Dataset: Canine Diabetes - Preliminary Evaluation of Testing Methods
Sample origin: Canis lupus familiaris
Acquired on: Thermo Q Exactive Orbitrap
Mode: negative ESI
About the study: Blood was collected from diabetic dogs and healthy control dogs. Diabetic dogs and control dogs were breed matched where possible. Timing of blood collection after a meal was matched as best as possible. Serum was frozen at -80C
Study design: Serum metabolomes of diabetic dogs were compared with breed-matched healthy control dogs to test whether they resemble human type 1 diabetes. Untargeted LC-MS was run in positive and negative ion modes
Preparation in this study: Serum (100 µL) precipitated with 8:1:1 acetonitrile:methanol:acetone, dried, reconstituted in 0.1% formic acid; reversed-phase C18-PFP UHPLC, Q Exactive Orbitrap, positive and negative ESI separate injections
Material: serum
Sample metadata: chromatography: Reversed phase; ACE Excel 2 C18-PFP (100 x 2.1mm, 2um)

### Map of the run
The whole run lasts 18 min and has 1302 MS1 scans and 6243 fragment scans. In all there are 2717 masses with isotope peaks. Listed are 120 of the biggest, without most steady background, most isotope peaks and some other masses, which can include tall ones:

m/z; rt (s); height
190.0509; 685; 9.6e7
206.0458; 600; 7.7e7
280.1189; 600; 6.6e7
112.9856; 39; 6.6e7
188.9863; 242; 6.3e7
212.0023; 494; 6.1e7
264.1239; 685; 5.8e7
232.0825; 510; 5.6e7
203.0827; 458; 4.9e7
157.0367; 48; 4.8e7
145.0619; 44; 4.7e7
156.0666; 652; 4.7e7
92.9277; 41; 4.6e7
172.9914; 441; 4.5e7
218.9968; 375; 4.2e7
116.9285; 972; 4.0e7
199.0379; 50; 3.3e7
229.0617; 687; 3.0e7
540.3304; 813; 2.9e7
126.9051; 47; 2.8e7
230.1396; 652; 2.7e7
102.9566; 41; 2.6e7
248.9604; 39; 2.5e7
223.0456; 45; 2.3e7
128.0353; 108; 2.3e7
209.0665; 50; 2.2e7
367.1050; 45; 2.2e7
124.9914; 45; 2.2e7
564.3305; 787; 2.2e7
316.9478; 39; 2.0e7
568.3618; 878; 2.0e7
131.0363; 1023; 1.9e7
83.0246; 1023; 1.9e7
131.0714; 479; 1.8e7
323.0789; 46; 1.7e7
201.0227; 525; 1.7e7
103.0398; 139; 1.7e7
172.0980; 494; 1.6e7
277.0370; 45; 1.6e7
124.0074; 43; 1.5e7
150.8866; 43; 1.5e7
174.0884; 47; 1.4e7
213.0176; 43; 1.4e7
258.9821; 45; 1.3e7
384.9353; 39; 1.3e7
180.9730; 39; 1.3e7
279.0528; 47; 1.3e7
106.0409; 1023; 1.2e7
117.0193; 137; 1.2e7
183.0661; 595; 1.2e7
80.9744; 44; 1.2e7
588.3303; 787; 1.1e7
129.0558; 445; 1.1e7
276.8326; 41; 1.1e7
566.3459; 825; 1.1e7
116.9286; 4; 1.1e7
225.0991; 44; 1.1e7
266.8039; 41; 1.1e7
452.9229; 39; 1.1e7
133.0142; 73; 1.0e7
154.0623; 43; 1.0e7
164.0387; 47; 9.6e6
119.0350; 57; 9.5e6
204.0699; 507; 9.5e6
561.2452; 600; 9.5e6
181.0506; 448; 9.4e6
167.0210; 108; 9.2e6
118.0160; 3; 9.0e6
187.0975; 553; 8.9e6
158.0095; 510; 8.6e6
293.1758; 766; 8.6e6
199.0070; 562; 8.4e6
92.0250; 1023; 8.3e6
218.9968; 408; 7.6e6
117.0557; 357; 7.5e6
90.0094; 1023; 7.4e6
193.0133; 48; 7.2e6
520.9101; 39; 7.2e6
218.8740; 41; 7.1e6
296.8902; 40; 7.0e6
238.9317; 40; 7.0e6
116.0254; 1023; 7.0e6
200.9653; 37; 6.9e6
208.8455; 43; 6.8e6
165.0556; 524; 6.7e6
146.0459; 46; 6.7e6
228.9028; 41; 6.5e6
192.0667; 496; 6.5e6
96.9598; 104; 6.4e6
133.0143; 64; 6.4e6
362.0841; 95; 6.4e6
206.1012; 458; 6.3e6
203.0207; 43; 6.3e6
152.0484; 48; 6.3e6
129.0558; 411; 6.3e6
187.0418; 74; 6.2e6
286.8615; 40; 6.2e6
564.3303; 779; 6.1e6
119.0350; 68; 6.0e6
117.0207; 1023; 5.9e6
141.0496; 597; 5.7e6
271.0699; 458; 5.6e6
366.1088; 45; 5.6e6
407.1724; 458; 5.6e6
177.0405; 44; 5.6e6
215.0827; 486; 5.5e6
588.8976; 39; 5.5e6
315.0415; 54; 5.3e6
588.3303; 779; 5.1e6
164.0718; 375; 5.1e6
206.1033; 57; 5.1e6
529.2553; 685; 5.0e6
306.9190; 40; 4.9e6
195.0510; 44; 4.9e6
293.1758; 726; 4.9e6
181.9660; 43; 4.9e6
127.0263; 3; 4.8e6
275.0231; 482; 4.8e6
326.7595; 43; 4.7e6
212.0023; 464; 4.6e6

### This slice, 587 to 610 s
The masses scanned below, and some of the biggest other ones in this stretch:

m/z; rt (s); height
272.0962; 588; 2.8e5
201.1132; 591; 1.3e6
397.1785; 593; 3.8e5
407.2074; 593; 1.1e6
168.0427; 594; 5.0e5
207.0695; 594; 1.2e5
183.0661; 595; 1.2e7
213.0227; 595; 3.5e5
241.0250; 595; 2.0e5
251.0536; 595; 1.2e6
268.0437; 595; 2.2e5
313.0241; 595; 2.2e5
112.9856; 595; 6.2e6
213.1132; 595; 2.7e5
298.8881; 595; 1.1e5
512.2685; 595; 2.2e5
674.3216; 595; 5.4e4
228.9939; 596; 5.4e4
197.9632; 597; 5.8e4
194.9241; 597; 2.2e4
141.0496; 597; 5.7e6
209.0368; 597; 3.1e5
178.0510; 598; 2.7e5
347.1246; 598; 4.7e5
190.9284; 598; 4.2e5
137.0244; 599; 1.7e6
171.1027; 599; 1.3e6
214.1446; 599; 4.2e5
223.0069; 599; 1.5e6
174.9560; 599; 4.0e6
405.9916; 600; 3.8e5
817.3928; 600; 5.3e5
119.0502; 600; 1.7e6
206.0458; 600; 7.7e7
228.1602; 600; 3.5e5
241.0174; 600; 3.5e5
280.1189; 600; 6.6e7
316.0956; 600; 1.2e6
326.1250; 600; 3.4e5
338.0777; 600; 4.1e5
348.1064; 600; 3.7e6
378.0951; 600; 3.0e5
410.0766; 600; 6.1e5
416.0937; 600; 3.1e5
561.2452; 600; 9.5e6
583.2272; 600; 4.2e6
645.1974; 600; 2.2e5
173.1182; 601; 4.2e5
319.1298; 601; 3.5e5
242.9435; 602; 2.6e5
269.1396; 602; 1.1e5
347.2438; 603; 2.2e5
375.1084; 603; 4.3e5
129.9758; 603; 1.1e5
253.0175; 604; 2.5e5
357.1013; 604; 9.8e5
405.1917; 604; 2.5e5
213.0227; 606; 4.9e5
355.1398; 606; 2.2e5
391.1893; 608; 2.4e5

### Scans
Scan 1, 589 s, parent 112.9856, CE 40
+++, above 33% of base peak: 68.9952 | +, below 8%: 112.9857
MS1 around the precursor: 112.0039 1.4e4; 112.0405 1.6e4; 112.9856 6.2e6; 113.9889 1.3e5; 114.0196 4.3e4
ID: Likely Trifluoroacetic acid, O=C(O)C(F)(F)F (C2HF3O2, [M-H]-). Class: Carboxylic acids and derivatives.
Possible structures for C2HF3O2 [M-H]- (probability):
  Trifluoroacetic acid, O=C(O)C(F)(F)F (81%)
  something else (19%)
Fragment ions:
  68.9952 CF3- (loss of CO2)
  112.9857 precursor

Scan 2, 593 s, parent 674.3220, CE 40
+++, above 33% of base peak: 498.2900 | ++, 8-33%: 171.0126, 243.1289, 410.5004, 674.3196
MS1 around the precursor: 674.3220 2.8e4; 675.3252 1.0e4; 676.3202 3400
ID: Tentative composition C32H52NO12S-.
Possible structures for C32H53NO12S [M-H]- (probability):
  CC(CCC(=O)NCCS(=O)(=O)O)C1CCC2C3CCC4CC(OC5OC(C(=O)O)C(O)C(O)C5O)CCC4(C)C3CC(O)C12C (40%)
  something else (60%)
Fragment ions:
  171.0126 C7H7O3S-
  498.2900 C26H44NO6S-
  674.3196 precursor

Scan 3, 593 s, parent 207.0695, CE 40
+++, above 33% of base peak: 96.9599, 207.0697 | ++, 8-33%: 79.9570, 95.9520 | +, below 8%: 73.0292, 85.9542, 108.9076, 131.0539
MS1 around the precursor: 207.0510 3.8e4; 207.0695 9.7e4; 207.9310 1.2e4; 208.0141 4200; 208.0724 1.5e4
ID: Reads as inorganic or metal-containing ion.

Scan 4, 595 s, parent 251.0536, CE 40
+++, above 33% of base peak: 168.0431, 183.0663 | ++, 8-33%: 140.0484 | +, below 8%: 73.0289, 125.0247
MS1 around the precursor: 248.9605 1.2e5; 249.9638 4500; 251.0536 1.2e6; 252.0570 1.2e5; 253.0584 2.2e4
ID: C10H12NaO6-; most likely C9H12O4 as [M-H+HCOONa]-. No structure assigned. This ion alone may not settle the call.
Fragment ions:
  125.0247 C6H5O3-
  140.0484 C7H8O3-•
  168.0431 C8H8O4-•
  183.0663 C9H11O4- (loss of CHNaO2)

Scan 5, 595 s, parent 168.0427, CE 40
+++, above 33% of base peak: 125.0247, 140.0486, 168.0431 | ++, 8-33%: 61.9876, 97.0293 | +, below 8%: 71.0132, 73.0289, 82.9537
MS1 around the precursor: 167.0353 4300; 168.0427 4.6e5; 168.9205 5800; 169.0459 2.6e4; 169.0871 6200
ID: Appears at about the same time as scan 4, whose fragments include this mass, so it may be a piece formed before the scan. From this scan alone: Losses from the precursor: CO to 140.0486. Tentative formulas, best first: C4H11NO4P- 0.40.

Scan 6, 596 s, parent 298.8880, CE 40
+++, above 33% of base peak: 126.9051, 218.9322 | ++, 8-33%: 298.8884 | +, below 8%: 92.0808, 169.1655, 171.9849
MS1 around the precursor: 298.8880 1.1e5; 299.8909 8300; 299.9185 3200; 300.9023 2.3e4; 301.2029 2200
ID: Reads as inorganic or metal-containing ion.

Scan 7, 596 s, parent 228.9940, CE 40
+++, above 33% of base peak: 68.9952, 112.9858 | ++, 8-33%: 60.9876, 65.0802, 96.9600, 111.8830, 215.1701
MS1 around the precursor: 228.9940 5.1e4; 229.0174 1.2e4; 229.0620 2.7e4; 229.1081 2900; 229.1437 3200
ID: Tentative composition C4H3F6O4-. The spectrum may be mixed.
Fragment ions:
  68.9952 CF3-
  112.9858 C2F3O2-

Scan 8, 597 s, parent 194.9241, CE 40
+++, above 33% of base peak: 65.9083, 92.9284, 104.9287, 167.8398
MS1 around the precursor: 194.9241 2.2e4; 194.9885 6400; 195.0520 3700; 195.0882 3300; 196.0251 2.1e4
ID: Reads as inorganic or metal-containing ion.

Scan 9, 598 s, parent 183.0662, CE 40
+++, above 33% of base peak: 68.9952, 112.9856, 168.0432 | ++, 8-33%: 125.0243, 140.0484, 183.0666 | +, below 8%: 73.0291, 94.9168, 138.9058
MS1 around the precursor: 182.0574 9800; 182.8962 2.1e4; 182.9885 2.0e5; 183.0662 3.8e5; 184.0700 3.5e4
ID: Comes out with scan 4, and the two masses fit one molecule, C9H12O4, as [M-H+HCOONa]- there and [M-H]- here. The ion is then C9H11O4-.
Possible structures for C9H12O4 [M-H]- (probability):
  COC1=C(O)C(=O)C(C)C(C)C1=O (in silico) (5%)
  2,3-dimethoxy-5-methylcyclohex-2-ene-1,4-dione, COC1=C(OC)C(=O)C(C)CC1=O (4%)
  COC1=C(O)C(=O)CC(C)(C)C1=O (in silico) (3%)
  something else (88%)
Fragment ions:
  125.0243 C6H5O3- (loss of C3H6O)
  140.0484 C7H8O3-•
  168.0432 C8H8O4-•
  183.0666 precursor

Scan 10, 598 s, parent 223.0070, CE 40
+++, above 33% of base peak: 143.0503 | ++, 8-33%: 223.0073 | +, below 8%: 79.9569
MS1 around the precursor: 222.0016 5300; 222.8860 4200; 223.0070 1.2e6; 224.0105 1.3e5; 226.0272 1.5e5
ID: C10H7O4S-; most likely C10H8O4S as [M-H]-. No structure assigned. Class: Naphthalenes.
Possible structures for C10H8O4S [M-H]- (probability):
  2-naphthyl sulfate, O=S(=O)(O)Oc1ccc2ccccc2c1 (19%)
  naphthalen-1-yl hydrogen sulfate, O=S(=O)(O)Oc1cccc2ccccc12 (9%)
  something else (72%)
Fragment ions:
  143.0503 C10H7O- (loss of SO3)
  223.0073 precursor

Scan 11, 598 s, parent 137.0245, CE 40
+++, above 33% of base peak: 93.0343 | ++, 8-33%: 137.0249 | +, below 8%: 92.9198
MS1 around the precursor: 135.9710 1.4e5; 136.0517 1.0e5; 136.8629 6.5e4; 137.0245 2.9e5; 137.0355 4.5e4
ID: C7H5O3-; most likely C7H6O3 as [M-H]-. No structure assigned.
Possible structures for C7H6O3 [M-H]- (probability):
  Salicylic acid, O=C(O)c1ccccc1O (18%)
  4-Hydroxybenzoic acid, O=C(O)c1ccc(O)cc1 (18%)
  3-hydroxybenzoic acid, O=C(O)c1cccc(O)c1 (5%)
  something else (59%)
Fragment ions:
  93.0343 C6H5O- (loss of CO2)
  137.0249 precursor

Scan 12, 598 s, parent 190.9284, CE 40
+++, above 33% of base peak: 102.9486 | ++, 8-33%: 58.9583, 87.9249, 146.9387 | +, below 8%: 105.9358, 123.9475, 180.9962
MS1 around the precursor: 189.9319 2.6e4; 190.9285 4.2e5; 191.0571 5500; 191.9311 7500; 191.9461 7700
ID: Reads as inorganic or metal-containing ion.

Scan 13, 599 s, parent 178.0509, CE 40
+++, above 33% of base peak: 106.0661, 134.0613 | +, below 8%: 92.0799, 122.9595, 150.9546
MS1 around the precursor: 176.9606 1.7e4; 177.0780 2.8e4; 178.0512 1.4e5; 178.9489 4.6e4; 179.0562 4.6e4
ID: Losses from the precursor: CO2 to 134.0613.

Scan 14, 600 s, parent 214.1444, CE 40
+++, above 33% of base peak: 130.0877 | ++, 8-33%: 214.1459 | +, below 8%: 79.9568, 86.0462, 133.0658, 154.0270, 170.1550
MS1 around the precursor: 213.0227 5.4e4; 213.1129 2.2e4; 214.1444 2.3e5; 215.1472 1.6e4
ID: C11H20NO3-; most likely C11H21NO3 as [M-H]-. No structure assigned. Class: Carboxylic acids and derivatives.
Fragment ions:
  130.0877 C6H12NO2- (loss of C5H8O)
  133.0658 C9H9O-
  214.1459 precursor

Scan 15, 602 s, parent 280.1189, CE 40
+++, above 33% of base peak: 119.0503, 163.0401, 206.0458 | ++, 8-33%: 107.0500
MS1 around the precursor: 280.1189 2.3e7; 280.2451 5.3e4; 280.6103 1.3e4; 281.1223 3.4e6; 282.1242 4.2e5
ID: Likely CC(C)(C)OC(=O)NC(Cc1ccc(O)cc1)C(=O)O or a close isomer (C14H19NO5, [M-H]-). Class: Carboxylic acids and derivatives.
Possible structures for C14H19NO5 [M-H]- (probability):
  CC(C)(C)OC(=O)NC(Cc1ccc(O)cc1)C(=O)O (38%)
  CC(C)(C)OC(=O)NC(Cc1cccc(O)c1)C(=O)O (4%)
  something else (58%)
Fragment ions:
  107.0500 C7H7O-
  119.0503 C8H7O-
  163.0401 C9H7O3-
  206.0458 C10H8NO4- (loss of C4H10O)

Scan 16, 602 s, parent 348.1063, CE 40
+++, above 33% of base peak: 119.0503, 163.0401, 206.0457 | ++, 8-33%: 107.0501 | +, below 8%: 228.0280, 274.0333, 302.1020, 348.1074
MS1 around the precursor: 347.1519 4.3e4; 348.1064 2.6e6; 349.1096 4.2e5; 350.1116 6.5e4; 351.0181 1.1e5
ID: Elutes with scan 15, and together they fit one molecule, C14H19NO5, as [M-H]- there and [M-H+HCOONa]- here. Likely CC(C)(C)OC(=O)NC(Cc1ccc(O)cc1)C(=O)O or a close isomer (C14H19NO5, [M-H+HCOONa]-). Class: Carboxylic acids and derivatives. This ion alone may not settle the call.
Fragment ions:
  107.0501 C7H7O-
  119.0503 C8H7O-
  163.0401 C9H7O3-
  206.0457 C10H8NO4-
  228.0280 C10H7NNaO4-
  348.1074 precursor

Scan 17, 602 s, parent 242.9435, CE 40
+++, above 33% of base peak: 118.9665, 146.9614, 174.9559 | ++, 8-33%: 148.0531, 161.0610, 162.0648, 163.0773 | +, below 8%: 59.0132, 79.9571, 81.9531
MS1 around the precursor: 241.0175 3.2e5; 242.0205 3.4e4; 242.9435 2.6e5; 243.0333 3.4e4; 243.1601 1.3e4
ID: Reads as inorganic or metal-containing ion.

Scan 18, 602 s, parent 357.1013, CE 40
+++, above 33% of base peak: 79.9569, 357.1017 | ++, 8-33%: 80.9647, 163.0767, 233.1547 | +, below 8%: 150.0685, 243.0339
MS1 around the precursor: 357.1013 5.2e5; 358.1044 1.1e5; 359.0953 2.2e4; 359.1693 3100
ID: [M-H]- of C16H22O7S; best candidate, uncertain: Cc1c(C)c2c(c(C)c1OS(=O)(=O)O)CCC(C)(CCC(=O)O)O2.
Possible structures for C16H22O7S [M-H]- (probability):
  Cc1c(C)c2c(c(C)c1OS(=O)(=O)O)CCC(C)(CCC(=O)O)O2 (68%)
  Cc1c(C)c(OS(=O)(=O)O)c(C)c(CCC2(C)CCC(=O)O2)c1O (9%)
  something else (23%)
Fragment ions:
  80.9647 HO3S-
  163.0767 C10H11O2-
  233.1547 C15H21O2-
  243.0339 C10H11O5S-
  357.1017 precursor

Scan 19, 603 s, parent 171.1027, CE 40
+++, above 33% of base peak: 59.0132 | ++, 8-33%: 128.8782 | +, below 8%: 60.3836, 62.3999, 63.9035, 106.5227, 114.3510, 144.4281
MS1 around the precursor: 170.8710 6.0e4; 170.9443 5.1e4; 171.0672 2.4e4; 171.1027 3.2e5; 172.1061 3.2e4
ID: Composition C9H15O3-; not identified further.
Fragment ions:
  59.0132 C2H3O2-

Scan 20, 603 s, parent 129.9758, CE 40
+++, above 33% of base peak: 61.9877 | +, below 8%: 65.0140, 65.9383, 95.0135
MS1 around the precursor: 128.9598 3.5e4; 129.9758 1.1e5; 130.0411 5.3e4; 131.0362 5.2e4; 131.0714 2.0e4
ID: Reads as inorganic or metal-containing ion.

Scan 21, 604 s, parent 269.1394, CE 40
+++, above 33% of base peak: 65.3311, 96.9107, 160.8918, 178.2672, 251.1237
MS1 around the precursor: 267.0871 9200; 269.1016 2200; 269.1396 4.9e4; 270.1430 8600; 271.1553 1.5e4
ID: Composition C14H21O5-; not identified further. This scan alone may not settle the call. Much of the strong signal is not assigned to this ion.

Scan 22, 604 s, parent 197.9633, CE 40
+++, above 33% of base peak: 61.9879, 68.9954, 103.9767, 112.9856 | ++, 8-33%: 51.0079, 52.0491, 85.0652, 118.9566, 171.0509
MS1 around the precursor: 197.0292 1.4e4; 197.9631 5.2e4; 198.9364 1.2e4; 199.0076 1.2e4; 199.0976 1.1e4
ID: Likely salt cluster ion: C2NO5F3Na-.

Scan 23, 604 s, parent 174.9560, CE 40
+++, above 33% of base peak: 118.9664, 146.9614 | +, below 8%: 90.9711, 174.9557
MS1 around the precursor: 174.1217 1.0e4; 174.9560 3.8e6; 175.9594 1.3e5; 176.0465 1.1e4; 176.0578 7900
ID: Likely calcium adduct ion: CaC3H3O6-.

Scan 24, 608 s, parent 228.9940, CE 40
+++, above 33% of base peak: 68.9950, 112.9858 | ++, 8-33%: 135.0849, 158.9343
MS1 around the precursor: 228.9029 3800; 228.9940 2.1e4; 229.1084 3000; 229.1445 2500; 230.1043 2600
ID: Tentative composition C4H3F6O4-.
Fragment ions:
  68.9950 CF3-
  112.9858 C2F3O2-

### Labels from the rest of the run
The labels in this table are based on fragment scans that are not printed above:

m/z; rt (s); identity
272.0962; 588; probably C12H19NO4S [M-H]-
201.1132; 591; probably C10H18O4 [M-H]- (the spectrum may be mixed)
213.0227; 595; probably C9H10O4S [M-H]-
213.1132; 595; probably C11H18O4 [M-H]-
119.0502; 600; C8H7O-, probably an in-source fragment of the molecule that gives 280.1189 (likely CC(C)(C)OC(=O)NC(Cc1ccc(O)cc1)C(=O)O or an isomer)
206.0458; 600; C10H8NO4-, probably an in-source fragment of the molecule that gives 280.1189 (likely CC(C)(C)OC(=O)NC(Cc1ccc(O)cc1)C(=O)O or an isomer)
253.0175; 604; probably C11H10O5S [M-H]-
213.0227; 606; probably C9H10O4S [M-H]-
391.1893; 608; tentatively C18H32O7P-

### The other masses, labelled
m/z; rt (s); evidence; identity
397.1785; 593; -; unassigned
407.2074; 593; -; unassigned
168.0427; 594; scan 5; unassigned
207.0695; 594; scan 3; probably an inorganic or metal-containing ion
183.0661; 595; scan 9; probably C9H12O4 [M-H]-
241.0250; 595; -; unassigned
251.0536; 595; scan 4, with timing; probably [M-H+HCOONa]- of the molecule that gives 183.0661 (C9H12O4)
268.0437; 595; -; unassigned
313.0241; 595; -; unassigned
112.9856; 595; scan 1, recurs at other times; likely Trifluoroacetic acid, C2HF3O2 [M-H]-, usually a lab contaminant (perhaps background, or a peak's tail)
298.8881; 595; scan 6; probably an inorganic or metal-containing ion
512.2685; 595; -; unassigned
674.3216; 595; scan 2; tentatively C32H52NO12S-
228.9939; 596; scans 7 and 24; tentatively C4H3F6O4- (the spectrum may be mixed)
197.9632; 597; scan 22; probably a salt cluster ion
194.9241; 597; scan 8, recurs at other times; probably an inorganic or metal-containing ion (perhaps background, or a peak's tail)
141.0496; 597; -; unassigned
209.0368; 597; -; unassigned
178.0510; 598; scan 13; unassigned
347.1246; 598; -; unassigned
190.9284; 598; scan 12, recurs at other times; probably an inorganic or metal-containing ion (perhaps background, or a peak's tail)
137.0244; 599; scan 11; probably C7H6O3 [M-H]-
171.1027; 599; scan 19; C9H15O3-
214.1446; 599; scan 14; probably C11H21NO3 [M-H]-
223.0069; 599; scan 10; probably C10H8O4S [M-H]-
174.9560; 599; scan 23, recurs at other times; probably a calcium adduct ion (perhaps background, or a peak's tail)
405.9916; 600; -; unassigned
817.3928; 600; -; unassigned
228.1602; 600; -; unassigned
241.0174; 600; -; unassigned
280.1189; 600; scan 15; likely CC(C)(C)OC(=O)NC(Cc1ccc(O)cc1)C(=O)O or an isomer, C14H19NO5 [M-H]-
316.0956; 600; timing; probably [M+Cl]- of the molecule that gives 280.1189 (likely CC(C)(C)OC(=O)NC(Cc1ccc(O)cc1)C(=O)O or an isomer)
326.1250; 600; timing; probably [M+HCOO]- of the molecule that gives 280.1189 (likely CC(C)(C)OC(=O)NC(Cc1ccc(O)cc1)C(=O)O or an isomer)
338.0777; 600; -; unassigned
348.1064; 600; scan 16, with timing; probably [M-H+HCOONa]- of the molecule that gives 280.1189 (likely CC(C)(C)OC(=O)NC(Cc1ccc(O)cc1)C(=O)O or an isomer)
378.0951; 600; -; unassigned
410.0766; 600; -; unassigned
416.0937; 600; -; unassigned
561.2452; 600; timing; probably [2M-H]- of the molecule that gives 280.1189 (likely CC(C)(C)OC(=O)NC(Cc1ccc(O)cc1)C(=O)O or an isomer)
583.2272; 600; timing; probably [2M+Na-2H]- of the molecule that gives 280.1189 (likely CC(C)(C)OC(=O)NC(Cc1ccc(O)cc1)C(=O)O or an isomer)
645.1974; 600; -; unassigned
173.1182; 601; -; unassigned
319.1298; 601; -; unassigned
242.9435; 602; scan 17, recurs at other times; probably an inorganic or metal-containing ion (perhaps background, or a peak's tail)
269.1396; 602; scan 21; probably C14H21O5- (the spectrum may be mixed)
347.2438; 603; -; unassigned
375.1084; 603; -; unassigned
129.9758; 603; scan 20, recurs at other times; probably an inorganic or metal-containing ion (perhaps background, or a peak's tail)
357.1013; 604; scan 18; tentatively Cc1c(C)c2c(c(C)c1OS(=O)(=O)O)CCC(C)(CCC(=O)O)O2, C16H22O7S [M-H]-
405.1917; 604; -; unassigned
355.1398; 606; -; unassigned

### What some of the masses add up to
- At 595 s, 2 masses probably come from one molecule, C9H12O4: 183.0661 [M-H]- and 251.0536 [M-H+HCOONa]-.
- At 600 s, 8 masses probably come from one molecule, likely CC(C)(C)OC(=O)NC(Cc1ccc(O)cc1)C(=O)O or an isomer (C14H19NO5): 280.1189 [M-H]-, 326.1250 [M+HCOO]-, 316.0956 [M+Cl]-, 348.1064 [M-H+HCOONa]-, 561.2452 [2M-H]-, 583.2272 [2M+Na-2H]-, 119.0502 fragment and 206.0458 fragment.